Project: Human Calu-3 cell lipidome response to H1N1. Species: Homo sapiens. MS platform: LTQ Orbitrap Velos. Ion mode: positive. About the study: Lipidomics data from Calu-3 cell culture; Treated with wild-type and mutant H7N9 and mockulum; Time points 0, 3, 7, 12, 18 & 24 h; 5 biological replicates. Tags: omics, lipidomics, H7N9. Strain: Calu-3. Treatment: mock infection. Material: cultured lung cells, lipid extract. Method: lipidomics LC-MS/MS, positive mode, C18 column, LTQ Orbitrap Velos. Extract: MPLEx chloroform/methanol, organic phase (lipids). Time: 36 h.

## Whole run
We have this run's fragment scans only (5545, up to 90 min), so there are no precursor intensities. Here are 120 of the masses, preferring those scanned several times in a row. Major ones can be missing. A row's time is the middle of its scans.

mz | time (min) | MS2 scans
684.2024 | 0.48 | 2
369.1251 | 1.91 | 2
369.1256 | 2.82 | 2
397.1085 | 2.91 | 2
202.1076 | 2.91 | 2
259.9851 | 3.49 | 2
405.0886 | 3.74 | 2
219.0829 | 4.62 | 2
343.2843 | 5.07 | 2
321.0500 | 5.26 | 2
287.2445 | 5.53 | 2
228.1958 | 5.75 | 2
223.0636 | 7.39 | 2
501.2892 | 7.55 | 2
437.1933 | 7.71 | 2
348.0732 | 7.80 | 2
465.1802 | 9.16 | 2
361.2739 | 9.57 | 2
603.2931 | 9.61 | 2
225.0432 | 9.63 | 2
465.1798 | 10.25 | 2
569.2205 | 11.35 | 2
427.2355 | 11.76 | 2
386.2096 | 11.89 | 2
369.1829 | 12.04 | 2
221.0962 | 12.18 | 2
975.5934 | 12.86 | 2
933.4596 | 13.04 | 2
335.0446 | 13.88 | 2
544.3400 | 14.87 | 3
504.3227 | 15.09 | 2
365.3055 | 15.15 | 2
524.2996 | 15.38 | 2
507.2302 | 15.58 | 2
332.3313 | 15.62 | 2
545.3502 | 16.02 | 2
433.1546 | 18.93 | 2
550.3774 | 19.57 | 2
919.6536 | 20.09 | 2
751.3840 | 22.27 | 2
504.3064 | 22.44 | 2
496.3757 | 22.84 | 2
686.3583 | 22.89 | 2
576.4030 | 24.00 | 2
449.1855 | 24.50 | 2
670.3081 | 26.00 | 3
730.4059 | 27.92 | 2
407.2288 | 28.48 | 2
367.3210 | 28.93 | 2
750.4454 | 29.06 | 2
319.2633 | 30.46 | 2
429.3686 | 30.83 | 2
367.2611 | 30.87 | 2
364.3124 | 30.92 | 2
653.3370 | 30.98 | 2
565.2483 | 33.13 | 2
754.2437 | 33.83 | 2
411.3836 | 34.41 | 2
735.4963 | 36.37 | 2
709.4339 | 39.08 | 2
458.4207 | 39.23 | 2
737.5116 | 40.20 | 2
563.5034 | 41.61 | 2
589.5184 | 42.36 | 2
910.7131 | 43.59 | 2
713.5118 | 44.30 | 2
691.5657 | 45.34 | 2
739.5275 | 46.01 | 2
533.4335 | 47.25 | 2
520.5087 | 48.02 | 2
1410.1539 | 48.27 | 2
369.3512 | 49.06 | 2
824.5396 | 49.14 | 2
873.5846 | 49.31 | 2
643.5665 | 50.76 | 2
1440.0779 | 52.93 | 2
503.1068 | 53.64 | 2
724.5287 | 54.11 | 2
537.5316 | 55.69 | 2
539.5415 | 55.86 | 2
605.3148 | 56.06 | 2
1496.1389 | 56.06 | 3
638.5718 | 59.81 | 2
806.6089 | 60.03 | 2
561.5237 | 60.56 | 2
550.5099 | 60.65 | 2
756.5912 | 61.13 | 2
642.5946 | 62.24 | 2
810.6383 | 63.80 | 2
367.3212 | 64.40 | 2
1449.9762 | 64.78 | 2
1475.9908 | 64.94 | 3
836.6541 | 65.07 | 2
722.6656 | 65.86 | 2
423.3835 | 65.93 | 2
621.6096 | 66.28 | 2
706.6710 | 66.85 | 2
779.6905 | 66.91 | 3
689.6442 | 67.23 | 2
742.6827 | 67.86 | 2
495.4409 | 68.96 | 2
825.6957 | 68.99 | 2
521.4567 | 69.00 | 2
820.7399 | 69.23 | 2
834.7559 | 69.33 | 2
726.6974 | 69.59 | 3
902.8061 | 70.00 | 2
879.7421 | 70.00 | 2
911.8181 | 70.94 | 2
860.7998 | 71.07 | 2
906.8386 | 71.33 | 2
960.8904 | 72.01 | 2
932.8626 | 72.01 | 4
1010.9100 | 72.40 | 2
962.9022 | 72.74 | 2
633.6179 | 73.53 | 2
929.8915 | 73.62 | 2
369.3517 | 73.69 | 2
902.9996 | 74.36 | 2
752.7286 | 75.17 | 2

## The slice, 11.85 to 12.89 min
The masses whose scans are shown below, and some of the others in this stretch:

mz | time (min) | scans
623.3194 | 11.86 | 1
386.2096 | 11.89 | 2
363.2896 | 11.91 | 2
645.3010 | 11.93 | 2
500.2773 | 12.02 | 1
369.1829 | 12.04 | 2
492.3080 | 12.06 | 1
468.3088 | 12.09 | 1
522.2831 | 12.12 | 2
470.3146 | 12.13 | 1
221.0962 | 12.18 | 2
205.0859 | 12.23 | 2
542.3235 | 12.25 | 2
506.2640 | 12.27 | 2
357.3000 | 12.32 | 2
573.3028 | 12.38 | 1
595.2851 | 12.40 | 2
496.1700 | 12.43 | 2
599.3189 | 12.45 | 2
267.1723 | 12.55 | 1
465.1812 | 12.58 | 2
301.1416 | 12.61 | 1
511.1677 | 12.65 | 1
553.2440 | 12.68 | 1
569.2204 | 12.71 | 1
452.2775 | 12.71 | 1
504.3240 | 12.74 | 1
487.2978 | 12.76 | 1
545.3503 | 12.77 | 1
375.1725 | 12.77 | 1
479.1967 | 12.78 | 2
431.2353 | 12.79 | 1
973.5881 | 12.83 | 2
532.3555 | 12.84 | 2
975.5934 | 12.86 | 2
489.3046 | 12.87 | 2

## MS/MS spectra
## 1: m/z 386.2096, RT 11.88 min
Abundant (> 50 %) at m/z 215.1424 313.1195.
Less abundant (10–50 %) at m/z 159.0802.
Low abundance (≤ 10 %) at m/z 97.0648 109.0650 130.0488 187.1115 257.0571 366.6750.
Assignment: Formula candidates: C19H33NO5P+ 0.78. Top candidate: [M+H]+ of C19H32NO5P. Assuming C19H33NO5P+: fragments: 313.1195 C15H22O5P+, 257.0571 C11H14O5P+, 215.1424 C15H19O+, 187.1115 C13H15O+, 159.0802 C11H11O+.

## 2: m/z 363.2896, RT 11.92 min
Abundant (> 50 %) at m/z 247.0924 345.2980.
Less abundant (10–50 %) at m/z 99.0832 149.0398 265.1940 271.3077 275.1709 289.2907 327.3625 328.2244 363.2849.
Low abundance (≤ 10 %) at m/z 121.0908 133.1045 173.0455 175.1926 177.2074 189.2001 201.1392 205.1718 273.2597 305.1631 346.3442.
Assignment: Ion formula C23H39O3+; adduct and structure open. A better scan would help confirm this. Some main peaks are unassigned, so the spectrum may be mixed.

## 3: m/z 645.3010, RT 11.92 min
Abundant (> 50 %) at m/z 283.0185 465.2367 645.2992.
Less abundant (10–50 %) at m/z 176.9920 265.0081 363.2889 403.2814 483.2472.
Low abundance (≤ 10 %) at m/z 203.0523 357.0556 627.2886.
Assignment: Neutral losses: C6H10O5 to 483.2472, C6H12O6 to 465.2367.

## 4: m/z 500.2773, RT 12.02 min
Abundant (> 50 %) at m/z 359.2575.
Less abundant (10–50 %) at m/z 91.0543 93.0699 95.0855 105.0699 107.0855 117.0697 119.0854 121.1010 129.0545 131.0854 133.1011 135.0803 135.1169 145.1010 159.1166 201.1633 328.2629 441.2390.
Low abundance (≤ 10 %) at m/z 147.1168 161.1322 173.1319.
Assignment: Level 3: LPE 20:5 | C25H42NO7P | [M+H]+.
Annotated peaks:
m/z 91.0543 C7H7+
m/z 93.0699 C7H9+
m/z 95.0855 C7H11+
m/z 105.0699 C8H9+
m/z 107.0855 C8H11+
m/z 117.0697 C9H9+
m/z 119.0854 C9H11+
m/z 121.1010 C9H13+
m/z 129.0545 C6H9O3+
m/z 131.0854 C10H11+
m/z 133.1011 C10H13+
m/z 135.0803 C9H11O+
m/z 135.1169 C10H15+
m/z 145.1010 C11H13+
m/z 147.1168 C11H15+
m/z 159.1166 C12H15+
m/z 161.1322 C12H17+
m/z 173.1319 C13H17+
m/z 201.1633 C15H21+
m/z 328.2629 C22H34NO+ (C3H9O6P lost)
m/z 359.2575 C23H35O3+ (C2H8NO4P lost)
m/z 441.2390 C23H38O6P+ (C2H5NO lost)

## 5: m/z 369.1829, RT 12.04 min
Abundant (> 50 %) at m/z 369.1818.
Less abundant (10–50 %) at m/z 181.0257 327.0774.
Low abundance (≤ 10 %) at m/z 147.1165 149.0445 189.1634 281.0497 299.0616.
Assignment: Low-mass fragments fit 149.0445 C5H9O5+, 147.1165 C11H15+.

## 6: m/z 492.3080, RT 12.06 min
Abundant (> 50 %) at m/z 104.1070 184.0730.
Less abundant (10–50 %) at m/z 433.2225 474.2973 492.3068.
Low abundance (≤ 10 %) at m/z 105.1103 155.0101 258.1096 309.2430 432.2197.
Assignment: Fragments are those of a lysophosphatidylcholine. Mass fits LPC 16:2, C24H46NO7P, as [M+H]+. Double-bond position and branching are not determined.
Annotated peaks:
m/z 104.1070 C5H14NO+
m/z 184.0730 C5H15NO4P+
m/z 474.2973 C24H45NO6P+ (H2O lost)
m/z 492.3068 C24H47NO7P+ (precursor)

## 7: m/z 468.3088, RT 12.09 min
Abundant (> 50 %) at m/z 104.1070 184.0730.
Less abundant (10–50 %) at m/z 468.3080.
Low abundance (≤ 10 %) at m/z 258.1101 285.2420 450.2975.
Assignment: lysophosphatidylcholine; LPC 14:0; C22H46NO7P; [M+H]+. The spectrum gives chain length, not branching or attachment site.
Annotated peaks:
m/z 104.1070 C5H14NO+
m/z 184.0730 C5H15NO4P+
m/z 285.2420 C17H33O3+ (C5H14NO4P lost)
m/z 450.2975 C22H45NO6P+ (H2O lost)
m/z 468.3080 C22H47NO7P+ (precursor)

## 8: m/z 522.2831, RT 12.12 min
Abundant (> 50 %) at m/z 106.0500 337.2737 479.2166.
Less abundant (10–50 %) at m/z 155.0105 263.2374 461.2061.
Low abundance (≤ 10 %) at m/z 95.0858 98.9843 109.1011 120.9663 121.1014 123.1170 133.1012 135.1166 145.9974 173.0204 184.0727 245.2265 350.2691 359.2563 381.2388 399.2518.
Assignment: Likely the lipid LPS 18:2 (C24H44NO9P, [M+H]+).
Annotated peaks:
m/z 98.9843 H4O4P+
m/z 106.0500 C3H8NO3+
m/z 155.0105 C3H8O5P+
m/z 173.0204 C3H10O6P+
m/z 245.2265 C18H29+
m/z 263.2374 C18H31O+
m/z 337.2737 C21H37O3+ (C3H8NO6P lost)
m/z 350.2691 C21H36NO3+ (C3H9O6P lost)
m/z 381.2388 C18H38O6P+ (C6H7NO3 lost)

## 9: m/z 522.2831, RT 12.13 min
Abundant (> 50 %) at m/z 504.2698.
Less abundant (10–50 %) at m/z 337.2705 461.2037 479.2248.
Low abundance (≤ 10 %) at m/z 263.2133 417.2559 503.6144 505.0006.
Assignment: Ion formula C24H45NO9P+; adduct and structure open. A better scan would help confirm this.

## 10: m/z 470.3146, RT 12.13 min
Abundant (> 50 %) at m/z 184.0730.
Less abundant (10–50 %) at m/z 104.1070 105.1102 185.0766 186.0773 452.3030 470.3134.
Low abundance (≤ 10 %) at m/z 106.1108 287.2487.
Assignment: Tentative composition C22H47NO7P+. What was isolated is the M+2 isotope of that ion.

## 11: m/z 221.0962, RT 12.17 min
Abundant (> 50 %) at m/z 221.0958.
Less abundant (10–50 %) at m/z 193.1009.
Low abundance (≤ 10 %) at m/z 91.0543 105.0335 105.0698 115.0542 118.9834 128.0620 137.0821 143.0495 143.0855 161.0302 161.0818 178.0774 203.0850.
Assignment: Ion formula C16H13O+; adduct and structure open.
Annotated peaks:
m/z 91.0543 C7H7+ (C9H6O lost)
m/z 105.0335 C7H5O+ (C9H8 lost)
m/z 105.0698 C8H9+ (C8H4O lost)
m/z 115.0542 C9H7+ (C7H6O lost)
m/z 143.0495 C10H7O+ (C6H6 lost)
m/z 178.0774 C14H10+•
m/z 193.1009 C15H13+ (CO lost)
m/z 203.0850 C16H11+ (H2O lost)
m/z 221.0958 C16H13O+ (precursor)

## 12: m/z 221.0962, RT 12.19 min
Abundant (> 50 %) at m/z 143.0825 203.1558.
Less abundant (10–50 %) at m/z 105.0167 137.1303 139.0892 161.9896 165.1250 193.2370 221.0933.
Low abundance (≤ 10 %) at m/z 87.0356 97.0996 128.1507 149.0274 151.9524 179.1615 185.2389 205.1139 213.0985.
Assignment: Ion formula C16H13O+; adduct and structure open. A better scan would help confirm this. Some main peaks are unassigned, so the spectrum may be mixed.

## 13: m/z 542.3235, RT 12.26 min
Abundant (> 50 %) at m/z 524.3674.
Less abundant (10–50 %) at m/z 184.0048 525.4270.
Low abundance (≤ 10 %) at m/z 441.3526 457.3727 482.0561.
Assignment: Ion formula C28H49NO7P+; adduct and structure open. A better scan would help confirm this. Some main peaks are unassigned, so the spectrum may be mixed.

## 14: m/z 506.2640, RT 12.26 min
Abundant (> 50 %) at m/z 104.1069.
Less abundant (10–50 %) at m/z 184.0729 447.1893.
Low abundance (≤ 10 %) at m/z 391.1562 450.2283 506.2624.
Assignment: A weak lead: LPC 14:0, C22H46NO7P, [M+K]+.
Annotated peaks:
m/z 104.1069 C5H14NO+
m/z 447.1893 C19H37KO7P+ (C3H9N lost)
m/z 506.2624 C22H46KNO7P+ (precursor)

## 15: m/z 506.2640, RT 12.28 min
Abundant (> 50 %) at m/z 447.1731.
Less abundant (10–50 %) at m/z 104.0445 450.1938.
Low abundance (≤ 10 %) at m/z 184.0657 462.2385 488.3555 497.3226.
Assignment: Ion formula C22H46KNO7P+; adduct and structure open. A better scan would help confirm this. Some main peaks are unassigned, so the spectrum may be mixed.

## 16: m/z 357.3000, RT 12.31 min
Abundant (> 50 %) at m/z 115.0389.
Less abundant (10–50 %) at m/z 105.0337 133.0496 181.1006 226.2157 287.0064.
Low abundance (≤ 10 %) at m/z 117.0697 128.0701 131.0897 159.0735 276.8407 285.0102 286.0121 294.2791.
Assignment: Tentative composition C21H41O4+.
Annotated peaks:
m/z 105.0337 C7H5O+
m/z 115.0389 C5H7O3+
m/z 117.0697 C9H9+
m/z 133.0496 C5H9O4+

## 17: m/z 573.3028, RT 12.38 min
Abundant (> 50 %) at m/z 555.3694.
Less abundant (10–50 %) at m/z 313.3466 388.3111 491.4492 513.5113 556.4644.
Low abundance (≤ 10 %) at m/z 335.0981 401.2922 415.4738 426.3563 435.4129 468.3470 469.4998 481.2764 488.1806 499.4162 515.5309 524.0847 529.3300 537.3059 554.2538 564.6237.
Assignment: Ion formula C25H50O12P+; adduct and structure open. Another ion of the same compound would help confirm this. Some main peaks are unassigned, so the spectrum may be mixed.

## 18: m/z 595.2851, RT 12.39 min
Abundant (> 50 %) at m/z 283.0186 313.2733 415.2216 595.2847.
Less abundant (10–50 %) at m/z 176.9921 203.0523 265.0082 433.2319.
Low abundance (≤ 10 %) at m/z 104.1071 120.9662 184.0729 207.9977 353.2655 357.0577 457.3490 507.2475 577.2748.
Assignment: Likely the lipid LPI 16:0 (C25H49O12P, [M+Na]+).
Annotated peaks:
m/z 176.9921 C3H7NaO5P+
m/z 203.0523 C6H12NaO6+
m/z 265.0082 C6H11NaO8P+
m/z 283.0186 C6H13NaO9P+
m/z 313.2733 C19H37O3+
m/z 353.2655 C19H38NaO4+
m/z 357.0577 C11H18O11P+
m/z 415.2216 C19H37NaO6P+ (C6H12O6 lost)
m/z 433.2319 C19H39NaO7P+ (C6H10O5 lost)
m/z 577.2748 C25H47NaO11P+ (H2O lost)
m/z 595.2847 C25H49NaO12P+ (precursor)

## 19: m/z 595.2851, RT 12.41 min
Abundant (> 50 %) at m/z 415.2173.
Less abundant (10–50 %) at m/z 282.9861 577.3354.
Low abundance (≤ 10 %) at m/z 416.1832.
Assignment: Ion formula C25H49NaO12P+; adduct and structure open. A better scan would help confirm this.

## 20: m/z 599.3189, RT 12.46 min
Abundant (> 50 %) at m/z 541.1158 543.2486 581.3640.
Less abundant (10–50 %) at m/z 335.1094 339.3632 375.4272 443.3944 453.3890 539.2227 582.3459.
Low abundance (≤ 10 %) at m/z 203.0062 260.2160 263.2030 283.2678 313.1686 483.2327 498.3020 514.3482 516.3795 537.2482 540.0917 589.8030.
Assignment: Tentative composition C32H48NaO9+. Some main peaks are unassigned, so the spectrum may be mixed.

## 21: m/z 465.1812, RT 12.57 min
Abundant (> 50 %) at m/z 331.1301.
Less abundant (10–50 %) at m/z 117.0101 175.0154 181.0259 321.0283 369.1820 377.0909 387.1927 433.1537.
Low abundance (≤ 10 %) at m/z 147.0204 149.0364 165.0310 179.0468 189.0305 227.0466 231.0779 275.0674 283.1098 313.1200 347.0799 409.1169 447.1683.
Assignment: Formula candidates: C20H35O8P2+ 0.39. Neutral losses: CH4O to 433.1537.

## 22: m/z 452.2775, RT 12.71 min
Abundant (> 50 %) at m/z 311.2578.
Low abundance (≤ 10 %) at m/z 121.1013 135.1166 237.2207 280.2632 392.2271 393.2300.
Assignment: Lipid: LPE 16:1 (C21H42NO7P, [M+H]+). The chain is known only by its carbons and double bonds.
Annotated peaks:
m/z 311.2578 C19H35O3+ (C2H8NO4P lost)

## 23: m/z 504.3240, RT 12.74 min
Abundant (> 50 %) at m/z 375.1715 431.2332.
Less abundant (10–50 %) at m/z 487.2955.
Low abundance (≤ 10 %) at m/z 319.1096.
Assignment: Tentative composition C29H47NO4P+.
Annotated peaks:
m/z 319.1096 C17H20O4P+ (C12H27N lost)
m/z 375.1715 C21H28O4P+ (C8H19N lost)
m/z 431.2332 C25H36O4P+ (C4H11N lost)
m/z 487.2955 C29H44O4P+ (NH3 lost)

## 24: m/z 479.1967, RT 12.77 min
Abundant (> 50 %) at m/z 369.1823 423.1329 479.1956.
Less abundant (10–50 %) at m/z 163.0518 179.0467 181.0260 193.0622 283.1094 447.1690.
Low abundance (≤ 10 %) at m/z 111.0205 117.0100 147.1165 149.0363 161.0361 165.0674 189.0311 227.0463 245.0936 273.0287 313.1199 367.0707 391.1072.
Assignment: Tentative composition C21H37O8P2+.
Annotated peaks:
m/z 111.0205 C2H8O3P+
m/z 149.0363 C5H10O3P+
m/z 161.0361 C6H10O3P+
m/z 163.0518 C6H12O3P+
m/z 165.0674 C6H14O3P+
m/z 179.0467 C6H12O4P+
m/z 181.0260 C5H10O5P+
m/z 189.0311 C7H10O4P+
m/z 193.0622 C7H14O4P+
m/z 227.0463 C10H12O4P+
m/z 245.0936 C11H18O4P+
m/z 273.0287 C7H15O7P2+
m/z 283.1094 C14H20O4P+ (C7H17O4P lost)
m/z 313.1199 C15H22O5P+ (C6H15O3P lost)
m/z 367.0707 C13H21O8P2+ (C8H16 lost)
m/z 369.1823 C19H30O5P+ (C2H7O3P lost)
m/z 391.1072 C16H25O7P2+ (C5H12O lost)
m/z 423.1329 C17H29O8P2+ (C4H8 lost)
m/z 447.1690 C20H33O7P2+ (CH4O lost)
m/z 479.1956 C21H37O8P2+ (precursor)

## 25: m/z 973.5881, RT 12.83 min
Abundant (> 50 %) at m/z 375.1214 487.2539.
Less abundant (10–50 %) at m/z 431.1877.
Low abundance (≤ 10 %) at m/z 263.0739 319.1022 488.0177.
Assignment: Tentative composition C58H87O8P2+. A better scan would help confirm this.

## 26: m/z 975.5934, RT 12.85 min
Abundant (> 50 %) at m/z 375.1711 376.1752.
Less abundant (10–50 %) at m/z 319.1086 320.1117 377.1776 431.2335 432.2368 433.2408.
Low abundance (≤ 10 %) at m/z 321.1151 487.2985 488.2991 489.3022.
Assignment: Tentative composition C58H87O8P2+. What was isolated is the M+2 isotope of that ion.

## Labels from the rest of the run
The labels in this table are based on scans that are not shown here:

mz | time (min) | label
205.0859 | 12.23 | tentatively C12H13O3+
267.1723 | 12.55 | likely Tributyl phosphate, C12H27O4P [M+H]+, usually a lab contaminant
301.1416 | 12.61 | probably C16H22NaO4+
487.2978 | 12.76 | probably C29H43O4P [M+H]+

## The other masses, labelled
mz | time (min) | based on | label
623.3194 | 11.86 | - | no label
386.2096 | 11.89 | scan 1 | no label
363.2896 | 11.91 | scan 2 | probably C23H39O3+ (the spectrum may be mixed)
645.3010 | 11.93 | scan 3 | no label
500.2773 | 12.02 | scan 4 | LPE 20:5, C25H42NO7P [M+H]+
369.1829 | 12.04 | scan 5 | no label
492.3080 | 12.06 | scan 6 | LPC 16:2, C24H46NO7P [M+H]+
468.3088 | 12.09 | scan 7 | LPC 14:0, C22H46NO7P [M+H]+
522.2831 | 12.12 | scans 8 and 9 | likely LPS 18:2, C24H44NO9P [M+H]+
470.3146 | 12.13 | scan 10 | perhaps an isotope peak of C22H47NO7P+
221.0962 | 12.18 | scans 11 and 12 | C16H13O+
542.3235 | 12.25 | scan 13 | probably C28H49NO7P+ (the spectrum may be mixed)
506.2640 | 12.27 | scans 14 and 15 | tentatively LPC 14:0, C22H46NO7P [M+K]+
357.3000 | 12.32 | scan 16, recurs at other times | tentatively C21H41O4+ (perhaps background, or a peak's tail)
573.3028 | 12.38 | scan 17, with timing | probably [M+H]+ of the molecule that gives 595.2851 (likely LPI 16:0)
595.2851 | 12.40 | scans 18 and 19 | likely LPI 16:0, C25H49O12P [M+Na]+
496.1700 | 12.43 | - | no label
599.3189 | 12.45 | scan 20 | tentatively C32H48NaO9+ (the spectrum may be mixed)
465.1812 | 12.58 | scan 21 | no label
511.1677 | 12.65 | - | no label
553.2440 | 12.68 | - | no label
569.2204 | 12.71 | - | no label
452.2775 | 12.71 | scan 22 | LPE 16:1, C21H42NO7P [M+H]+
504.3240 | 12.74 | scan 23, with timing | probably [M+NH4]+ of the molecule that gives 487.2978 (C29H43O4P)
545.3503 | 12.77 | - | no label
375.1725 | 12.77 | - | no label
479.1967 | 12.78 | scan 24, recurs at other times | tentatively C21H37O8P2+ (perhaps background, or a peak's tail)
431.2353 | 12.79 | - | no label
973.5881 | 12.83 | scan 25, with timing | probably [2M+H]+ of the molecule that gives 487.2978 (C29H43O4P)
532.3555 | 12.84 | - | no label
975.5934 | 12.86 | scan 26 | perhaps an isotope peak of C58H87O8P2+
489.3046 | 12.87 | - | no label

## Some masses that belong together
- At 12.40 min, 2 masses probably come from one molecule, likely LPI 16:0 (C25H49O12P): 595.2851 [M+Na]+ and 573.3028 [M+H]+.
- At 12.76 min, 3 masses probably come from one molecule, C29H43O4P: 487.2978 [M+H]+, 504.3240 [M+NH4]+ and 973.5881 [2M+H]+.